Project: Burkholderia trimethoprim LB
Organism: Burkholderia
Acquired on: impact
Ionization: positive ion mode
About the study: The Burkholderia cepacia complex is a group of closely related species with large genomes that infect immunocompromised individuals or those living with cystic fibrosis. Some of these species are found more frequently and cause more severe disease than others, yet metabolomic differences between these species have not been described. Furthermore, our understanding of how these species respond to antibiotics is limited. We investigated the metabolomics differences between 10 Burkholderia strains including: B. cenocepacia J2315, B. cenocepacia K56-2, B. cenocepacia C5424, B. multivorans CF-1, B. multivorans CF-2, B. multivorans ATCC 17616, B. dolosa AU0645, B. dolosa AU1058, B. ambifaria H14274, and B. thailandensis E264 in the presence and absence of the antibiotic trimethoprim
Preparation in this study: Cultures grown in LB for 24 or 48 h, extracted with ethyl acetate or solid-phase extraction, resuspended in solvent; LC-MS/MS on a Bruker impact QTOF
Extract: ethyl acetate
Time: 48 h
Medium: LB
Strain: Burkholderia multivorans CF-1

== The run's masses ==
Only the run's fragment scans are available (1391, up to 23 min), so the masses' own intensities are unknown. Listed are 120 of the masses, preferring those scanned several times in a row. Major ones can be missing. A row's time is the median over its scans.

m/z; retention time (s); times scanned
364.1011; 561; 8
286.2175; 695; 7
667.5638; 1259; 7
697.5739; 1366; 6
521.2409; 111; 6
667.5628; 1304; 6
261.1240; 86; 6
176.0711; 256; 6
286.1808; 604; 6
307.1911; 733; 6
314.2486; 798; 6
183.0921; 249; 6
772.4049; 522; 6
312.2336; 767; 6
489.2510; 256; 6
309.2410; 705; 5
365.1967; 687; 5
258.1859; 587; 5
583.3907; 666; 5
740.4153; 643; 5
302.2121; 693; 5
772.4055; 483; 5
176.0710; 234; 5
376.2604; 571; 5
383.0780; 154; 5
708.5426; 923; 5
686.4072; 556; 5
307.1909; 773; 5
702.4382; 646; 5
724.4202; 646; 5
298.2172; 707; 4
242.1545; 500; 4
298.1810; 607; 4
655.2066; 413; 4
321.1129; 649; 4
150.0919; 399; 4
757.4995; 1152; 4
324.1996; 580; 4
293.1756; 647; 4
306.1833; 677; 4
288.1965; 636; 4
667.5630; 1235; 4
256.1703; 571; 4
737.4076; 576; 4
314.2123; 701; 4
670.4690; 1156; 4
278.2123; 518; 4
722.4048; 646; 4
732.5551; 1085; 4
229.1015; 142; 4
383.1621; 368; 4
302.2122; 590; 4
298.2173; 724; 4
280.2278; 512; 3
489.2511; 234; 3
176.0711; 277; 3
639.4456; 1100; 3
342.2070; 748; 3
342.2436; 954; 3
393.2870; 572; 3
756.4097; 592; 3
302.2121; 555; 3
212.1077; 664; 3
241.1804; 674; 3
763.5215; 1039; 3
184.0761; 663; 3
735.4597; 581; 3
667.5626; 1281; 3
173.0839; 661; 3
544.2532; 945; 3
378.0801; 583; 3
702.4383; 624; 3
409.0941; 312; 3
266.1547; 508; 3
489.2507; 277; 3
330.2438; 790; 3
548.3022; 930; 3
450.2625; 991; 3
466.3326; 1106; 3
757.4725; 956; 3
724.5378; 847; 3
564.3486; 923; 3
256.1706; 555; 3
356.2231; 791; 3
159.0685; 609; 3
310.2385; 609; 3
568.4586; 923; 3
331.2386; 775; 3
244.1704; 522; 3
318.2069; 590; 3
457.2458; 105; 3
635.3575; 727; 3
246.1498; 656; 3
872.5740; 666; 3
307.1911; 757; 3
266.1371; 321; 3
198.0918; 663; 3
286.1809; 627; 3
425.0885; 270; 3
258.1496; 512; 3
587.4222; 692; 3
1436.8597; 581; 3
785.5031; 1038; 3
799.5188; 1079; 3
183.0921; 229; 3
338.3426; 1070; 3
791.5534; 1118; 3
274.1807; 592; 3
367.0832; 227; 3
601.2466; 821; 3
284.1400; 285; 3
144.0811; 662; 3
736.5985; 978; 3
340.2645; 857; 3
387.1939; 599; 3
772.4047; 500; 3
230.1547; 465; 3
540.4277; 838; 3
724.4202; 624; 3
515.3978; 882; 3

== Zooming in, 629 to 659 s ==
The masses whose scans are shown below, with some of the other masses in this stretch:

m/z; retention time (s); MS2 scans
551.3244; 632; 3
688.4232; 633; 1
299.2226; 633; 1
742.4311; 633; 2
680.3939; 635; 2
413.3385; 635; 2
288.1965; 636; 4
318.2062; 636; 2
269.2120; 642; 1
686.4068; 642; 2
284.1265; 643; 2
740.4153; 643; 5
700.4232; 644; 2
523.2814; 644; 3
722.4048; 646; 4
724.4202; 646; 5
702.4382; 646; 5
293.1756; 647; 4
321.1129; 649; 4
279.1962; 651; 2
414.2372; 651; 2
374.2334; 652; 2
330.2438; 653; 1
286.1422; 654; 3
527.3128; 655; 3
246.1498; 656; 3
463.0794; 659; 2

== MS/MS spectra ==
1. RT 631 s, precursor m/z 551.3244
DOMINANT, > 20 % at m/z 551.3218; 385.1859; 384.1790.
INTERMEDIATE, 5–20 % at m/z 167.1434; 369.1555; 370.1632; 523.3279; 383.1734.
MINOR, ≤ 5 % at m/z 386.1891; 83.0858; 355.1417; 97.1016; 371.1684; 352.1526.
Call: Losses from the precursor: CO to 523.3279. Low-mass fragments fit 167.1434 C11H19O+, 97.1016 C7H13+, 83.0858 C6H11+. Formula: undetermined. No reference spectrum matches.

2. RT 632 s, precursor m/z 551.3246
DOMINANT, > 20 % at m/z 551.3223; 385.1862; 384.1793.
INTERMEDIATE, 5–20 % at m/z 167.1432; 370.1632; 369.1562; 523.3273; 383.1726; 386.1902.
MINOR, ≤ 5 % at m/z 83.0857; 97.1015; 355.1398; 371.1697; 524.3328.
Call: Low-mass fragments fit 167.1432 C11H19O+, 97.1015 C7H13+, 83.0857 C6H11+. Formula: undetermined. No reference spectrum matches.

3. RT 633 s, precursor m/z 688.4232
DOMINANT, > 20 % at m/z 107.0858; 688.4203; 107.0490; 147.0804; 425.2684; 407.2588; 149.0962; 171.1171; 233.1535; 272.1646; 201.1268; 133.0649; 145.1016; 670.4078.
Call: Peaks explained: 147.0804 C10H11O+, 107.0858 C8H11+, 107.0490 C7H7O+. Best ion formula, uncertain: C42H58NO7+. (p = 0.70)

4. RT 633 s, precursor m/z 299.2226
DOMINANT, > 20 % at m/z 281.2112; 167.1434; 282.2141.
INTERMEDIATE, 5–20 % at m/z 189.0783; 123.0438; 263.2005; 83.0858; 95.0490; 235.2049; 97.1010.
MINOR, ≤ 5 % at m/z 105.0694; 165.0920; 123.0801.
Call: Peaks explained: 281.2112 C17H29O3+, 167.1434 C11H19O+. C17H31O4+; most likely C17H30O4 as [M+H]+. No structure assigned. (p = 0.96)

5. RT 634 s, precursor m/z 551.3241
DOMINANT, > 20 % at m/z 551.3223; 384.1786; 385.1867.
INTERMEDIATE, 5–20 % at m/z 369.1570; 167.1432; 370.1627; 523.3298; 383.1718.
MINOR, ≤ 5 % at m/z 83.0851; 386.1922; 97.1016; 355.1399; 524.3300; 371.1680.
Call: Low-mass fragments fit 167.1432 C11H19O+, 97.1016 C7H13+, 83.0851 C6H11+. Formula candidates: C31H43N4O5+ 0.18. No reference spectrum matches.

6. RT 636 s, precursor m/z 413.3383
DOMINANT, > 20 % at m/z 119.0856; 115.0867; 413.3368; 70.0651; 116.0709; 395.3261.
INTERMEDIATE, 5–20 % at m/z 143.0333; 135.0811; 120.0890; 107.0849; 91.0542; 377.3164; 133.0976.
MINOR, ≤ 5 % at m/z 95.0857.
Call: Assigned ions: 395.3261 C23H43N2O3+, 143.0333 C6H7O4+, 119.0856 C9H11+, 116.0709 C5H10NO2+, 115.0867 C5H11N2O+, 70.0651 C4H8N+. C23H45N2O4+; most likely C23H44N2O4 as [M+H]+. No structure assigned. (p = 0.96)

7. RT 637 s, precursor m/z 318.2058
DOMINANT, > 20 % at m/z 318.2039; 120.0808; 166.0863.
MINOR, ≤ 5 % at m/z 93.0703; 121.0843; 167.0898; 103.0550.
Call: Low-mass fragments fit 120.0808 C8H10N+, 93.0703 C7H9+. Formula: undetermined. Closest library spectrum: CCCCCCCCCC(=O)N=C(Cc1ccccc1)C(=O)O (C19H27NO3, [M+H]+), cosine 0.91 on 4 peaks; too weak to name it.

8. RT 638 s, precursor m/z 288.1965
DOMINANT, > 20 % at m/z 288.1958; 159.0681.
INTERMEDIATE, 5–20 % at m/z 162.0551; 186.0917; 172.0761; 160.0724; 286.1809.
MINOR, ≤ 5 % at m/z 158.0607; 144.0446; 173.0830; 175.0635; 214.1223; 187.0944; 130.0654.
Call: Assigned product ions: 186.0917 C12H12NO+, 172.0761 C11H10NO+, 162.0551 C9H8NO2+, 158.0607 C10H8NO+. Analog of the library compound (CCCCCCCCCc1c(C)c(O)c2ccccc2[n+]1[O-]); mass difference -14.0157, -CH2. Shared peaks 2, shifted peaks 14. So [M+H]+ of C18H25NO2. Probably one CH2 fewer (demethylated form or lower homolog); the site is not known. The formula is firmer than the structure.

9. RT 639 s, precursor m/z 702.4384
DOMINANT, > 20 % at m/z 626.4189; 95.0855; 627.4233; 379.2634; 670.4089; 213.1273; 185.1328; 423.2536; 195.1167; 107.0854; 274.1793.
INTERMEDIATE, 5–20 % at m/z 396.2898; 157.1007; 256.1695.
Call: Low-mass fragments fit 107.0854 C8H11+, 95.0855 C7H11+. Formula: undetermined. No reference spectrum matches.

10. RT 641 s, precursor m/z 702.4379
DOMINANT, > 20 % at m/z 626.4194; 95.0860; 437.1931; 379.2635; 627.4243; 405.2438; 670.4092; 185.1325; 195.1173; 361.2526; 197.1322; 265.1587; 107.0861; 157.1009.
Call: Losses from the precursor: CH4O to 670.4092. Low-mass fragments fit 157.1009 C12H13+, 107.0861 C8H11+, 95.0860 C7H11+. Formula candidates: C36H65NO10P+ 0.08. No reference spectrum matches.

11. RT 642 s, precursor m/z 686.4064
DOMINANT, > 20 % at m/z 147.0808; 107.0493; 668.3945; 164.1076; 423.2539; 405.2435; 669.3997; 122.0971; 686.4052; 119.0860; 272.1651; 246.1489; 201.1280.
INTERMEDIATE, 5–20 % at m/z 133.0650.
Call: Losses from the precursor: H2O to 668.3945. Formula candidates: C42H56NO7+ 0.89. The first would be C42H55NO7 as [M+H]+. Under C42H56NO7+: peaks explained: 147.0808 C10H11O+, 107.0493 C7H7O+. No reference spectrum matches.

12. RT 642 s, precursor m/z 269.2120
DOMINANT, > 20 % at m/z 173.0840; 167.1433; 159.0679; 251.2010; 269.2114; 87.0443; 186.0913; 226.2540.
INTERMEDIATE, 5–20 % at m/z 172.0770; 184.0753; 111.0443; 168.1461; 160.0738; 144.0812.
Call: Losses from the precursor: H2O to 251.2010. Best ion formula, uncertain: C16H29O3+. This ion alone may not settle the call. Much of the strong signal is not assigned to this ion.

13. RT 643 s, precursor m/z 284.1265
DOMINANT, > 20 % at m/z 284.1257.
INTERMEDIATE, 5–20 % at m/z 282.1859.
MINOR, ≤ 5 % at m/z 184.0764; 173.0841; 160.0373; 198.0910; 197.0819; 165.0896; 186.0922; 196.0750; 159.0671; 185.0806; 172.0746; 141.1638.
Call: C15H19NNaO3+; most likely C15H19NO3 as [M+Na]+. No structure assigned. This ion alone may not settle the call. (p = 0.78)

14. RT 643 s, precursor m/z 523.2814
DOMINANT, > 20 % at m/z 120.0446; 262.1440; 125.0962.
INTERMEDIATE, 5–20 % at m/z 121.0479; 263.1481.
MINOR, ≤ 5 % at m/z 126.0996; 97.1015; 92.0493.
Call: Appears at about the same time as scan 13, and the two masses fit one molecule, C15H19NO3, as [M+Na]+ there and [2M+H]+ here. That would make the ion C30H39N2O6+.

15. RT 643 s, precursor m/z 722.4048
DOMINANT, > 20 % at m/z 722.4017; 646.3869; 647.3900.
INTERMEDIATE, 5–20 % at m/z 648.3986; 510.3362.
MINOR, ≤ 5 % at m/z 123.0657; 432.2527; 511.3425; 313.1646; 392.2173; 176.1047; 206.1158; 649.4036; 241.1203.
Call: Formula candidates: C43H57NNaO7+ 0.19. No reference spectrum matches.

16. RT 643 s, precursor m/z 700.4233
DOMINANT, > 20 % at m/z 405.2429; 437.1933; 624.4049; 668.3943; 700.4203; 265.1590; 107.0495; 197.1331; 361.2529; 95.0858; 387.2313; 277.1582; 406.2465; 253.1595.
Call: Losses from the precursor: CH4O to 668.3943. Low-mass fragments fit 107.0495 C7H7O+, 95.0858 C7H11+. Formula: undetermined. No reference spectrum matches.

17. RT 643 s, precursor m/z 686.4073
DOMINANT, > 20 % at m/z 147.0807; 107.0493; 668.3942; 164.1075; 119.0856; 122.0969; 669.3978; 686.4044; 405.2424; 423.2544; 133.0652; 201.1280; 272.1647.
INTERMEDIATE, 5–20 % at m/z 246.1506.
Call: Losses from the precursor: H2O to 668.3942. Formula candidates: C42H56NO7+ 0.86. The first would be C42H55NO7 as [M+H]+. Under C42H56NO7+: assigned ions: 668.3942 C42H54NO6+, 164.1075 C10H14NO+, 147.0807 C10H11O+, 122.0969 C8H12N+, 119.0856 C9H11+, 107.0493 C7H7O+. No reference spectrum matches.

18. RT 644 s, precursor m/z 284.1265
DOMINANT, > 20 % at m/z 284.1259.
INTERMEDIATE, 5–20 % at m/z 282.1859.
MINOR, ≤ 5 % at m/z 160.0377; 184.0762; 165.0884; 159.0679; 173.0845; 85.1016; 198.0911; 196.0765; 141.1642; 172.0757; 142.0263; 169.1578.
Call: Low-mass fragments fit 85.1016 C6H13+. Formula: undetermined. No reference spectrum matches.

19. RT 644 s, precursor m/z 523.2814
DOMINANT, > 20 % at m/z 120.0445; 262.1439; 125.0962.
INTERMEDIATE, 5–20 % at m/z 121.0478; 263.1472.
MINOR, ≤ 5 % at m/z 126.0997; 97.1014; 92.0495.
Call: Comes out with scan 13, and together they fit one molecule, C15H19NO3, as [M+Na]+ there and [2M+H]+ here. The ion is then C30H39N2O6+.

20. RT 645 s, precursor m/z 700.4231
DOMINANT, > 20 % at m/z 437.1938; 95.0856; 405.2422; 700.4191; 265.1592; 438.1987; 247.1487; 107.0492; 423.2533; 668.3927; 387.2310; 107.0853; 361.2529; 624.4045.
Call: Low-mass fragments fit 107.0853 C8H11+, 107.0492 C7H7O+, 95.0856 C7H11+. Formula: undetermined. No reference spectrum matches.

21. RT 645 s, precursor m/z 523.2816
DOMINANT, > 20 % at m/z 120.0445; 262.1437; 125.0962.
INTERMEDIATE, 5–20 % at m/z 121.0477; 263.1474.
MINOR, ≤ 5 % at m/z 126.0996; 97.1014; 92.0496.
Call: Comes out with scan 13, and together they fit one molecule, C15H19NO3, as [M+Na]+ there and [2M+H]+ here. The ion is then C30H39N2O6+.

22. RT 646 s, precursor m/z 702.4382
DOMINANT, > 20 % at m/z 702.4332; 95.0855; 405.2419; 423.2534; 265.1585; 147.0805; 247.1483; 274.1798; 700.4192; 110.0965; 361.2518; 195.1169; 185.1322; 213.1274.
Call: Low-mass fragments fit 110.0965 C7H12N+, 95.0855 C7H11+. Formula: undetermined. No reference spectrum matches.

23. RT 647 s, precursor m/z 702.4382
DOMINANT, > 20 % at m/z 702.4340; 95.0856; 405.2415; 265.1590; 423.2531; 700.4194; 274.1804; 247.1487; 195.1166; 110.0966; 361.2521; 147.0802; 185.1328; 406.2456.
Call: Low-mass fragments fit 110.0966 C7H12N+, 95.0856 C7H11+. Formula candidates: C36H65NO10P+ 0.12. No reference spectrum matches.

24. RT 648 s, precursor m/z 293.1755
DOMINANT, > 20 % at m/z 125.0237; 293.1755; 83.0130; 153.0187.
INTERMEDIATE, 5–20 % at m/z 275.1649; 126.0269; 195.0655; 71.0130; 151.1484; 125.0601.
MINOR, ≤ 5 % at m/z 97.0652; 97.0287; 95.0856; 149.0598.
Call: Assigned ions: 125.0237 C6H5O3+, 83.0130 C4H3O2+. Composition C17H25O4+; not identified further. (p = 0.99)

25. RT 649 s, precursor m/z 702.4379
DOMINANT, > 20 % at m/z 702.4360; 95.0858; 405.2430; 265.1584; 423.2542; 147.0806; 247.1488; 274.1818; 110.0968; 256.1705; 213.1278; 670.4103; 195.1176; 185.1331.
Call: Losses from the precursor: CH4O to 670.4103. Formula candidates: C43H60NO7+ 0.56. The first would be C43H59NO7 as [M+H]+. Under C43H60NO7+: fragments: 405.2430 C27H33O3+, 95.0858 C7H11+. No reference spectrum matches.

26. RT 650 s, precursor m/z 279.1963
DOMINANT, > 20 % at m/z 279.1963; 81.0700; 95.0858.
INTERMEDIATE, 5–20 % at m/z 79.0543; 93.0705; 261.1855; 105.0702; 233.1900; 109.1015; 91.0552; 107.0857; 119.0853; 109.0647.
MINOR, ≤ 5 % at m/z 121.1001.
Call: Assigned ions: 261.1855 C17H25O2+, 105.0702 C8H9+, 95.0858 C7H11+, 93.0705 C7H9+, 81.0700 C6H9+, 79.0543 C6H7+. Composition C17H27O3+; not identified further. (p = 0.99)

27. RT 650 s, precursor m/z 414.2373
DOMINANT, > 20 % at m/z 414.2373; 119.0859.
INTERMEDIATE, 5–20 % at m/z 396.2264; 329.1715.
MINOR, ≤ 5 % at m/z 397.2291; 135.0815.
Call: Losses from the precursor: H2O to 396.2264. C21H33N3NaO4+; most likely C21H33N3O4 as [M+Na]+. No structure assigned. (p = 0.86) Class: Benzene and substituted derivatives. This ion alone may not settle the call.

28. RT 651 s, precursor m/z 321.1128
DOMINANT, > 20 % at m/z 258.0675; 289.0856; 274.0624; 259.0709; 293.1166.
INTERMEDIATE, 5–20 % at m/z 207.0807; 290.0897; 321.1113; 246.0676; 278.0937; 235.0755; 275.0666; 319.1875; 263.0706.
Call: Fragments: 289.0856 C19H13O3+, 207.0807 C15H11O+. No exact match. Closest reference: Terphenyllin, COc1cc(-c2ccc(O)cc2)c(OC)c(O)c1-c1ccc(O)cc1 ([M+H]+ 339.1227), shifted by -18.0106 (-H2O). 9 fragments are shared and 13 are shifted. Ion formula C20H17O4+. The link is tentative.

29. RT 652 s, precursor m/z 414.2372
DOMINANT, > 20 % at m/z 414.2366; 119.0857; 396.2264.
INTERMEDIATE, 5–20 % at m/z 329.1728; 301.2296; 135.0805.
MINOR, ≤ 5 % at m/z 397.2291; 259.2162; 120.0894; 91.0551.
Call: Losses from the precursor: H2O to 396.2264. Best ion formula, uncertain: C21H33N3NaO4+. This ion alone may not settle the call. (p = 0.72)

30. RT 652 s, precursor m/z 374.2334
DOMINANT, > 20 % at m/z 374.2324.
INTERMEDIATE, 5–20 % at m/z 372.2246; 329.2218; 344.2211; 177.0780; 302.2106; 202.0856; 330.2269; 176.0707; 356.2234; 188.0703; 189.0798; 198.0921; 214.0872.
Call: Losses from the precursor: CH2O to 344.2211. Composition C22H32NO4+; not identified further. This scan alone may not settle the call. (p = 0.95)

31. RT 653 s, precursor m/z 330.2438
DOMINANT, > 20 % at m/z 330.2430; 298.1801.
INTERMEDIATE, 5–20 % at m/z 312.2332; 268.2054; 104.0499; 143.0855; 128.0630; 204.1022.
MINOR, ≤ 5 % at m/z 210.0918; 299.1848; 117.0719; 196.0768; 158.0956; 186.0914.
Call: Losses from the precursor: H2O to 312.2332. Composition C21H32NO2+; not identified further. This scan alone may not settle the call. (p = 0.92)

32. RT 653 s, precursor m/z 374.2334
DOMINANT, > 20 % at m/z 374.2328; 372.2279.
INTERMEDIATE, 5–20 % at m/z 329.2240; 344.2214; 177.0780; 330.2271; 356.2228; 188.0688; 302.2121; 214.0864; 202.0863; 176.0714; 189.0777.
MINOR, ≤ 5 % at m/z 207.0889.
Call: Losses from the precursor: H2O to 356.2228, CH2O to 344.2214. Composition C22H32NO4+; not identified further. This scan alone may not settle the call. (p = 0.95)

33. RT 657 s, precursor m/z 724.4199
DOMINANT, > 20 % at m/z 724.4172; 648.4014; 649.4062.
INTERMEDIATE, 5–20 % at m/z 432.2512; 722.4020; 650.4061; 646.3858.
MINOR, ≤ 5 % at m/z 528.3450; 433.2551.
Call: Formula candidates: C43H59NNaO7+ 0.18. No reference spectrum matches.

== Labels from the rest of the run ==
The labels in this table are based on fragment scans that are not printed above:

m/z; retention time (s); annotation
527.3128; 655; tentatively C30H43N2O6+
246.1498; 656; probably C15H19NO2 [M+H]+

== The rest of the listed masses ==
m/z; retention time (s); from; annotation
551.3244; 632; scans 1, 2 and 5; unknown
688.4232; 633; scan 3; tentatively C42H58NO7+
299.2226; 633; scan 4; probably C17H30O4 [M+H]+
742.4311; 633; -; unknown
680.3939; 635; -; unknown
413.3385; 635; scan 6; probably C23H44N2O4 [M+H]+
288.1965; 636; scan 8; probably C18H25NO2 [M+H]+
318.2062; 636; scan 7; unknown
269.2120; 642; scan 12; tentatively C16H29O3+ (the spectrum may be mixed)
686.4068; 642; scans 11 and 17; unknown
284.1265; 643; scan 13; probably C15H19NO3 [M+Na]+
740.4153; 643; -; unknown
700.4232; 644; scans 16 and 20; unknown
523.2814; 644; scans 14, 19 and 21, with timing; probably [2M+H]+ of the molecule that gives 284.1265 (C15H19NO3)
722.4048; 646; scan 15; unknown
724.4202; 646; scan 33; unknown
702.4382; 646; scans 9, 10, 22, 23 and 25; unknown
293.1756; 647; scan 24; C17H25O4+
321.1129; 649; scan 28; C20H17O4+
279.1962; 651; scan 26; C17H27O3+
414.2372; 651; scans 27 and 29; probably C21H33N3O4 [M+Na]+
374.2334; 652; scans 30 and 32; probably C22H32NO4+
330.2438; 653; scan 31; probably C21H32NO2+
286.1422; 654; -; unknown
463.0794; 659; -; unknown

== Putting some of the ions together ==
- At 643 s, 2 masses probably come from one molecule, C15H19NO3: 284.1265 [M+Na]+ and 523.2814 [2M+H]+.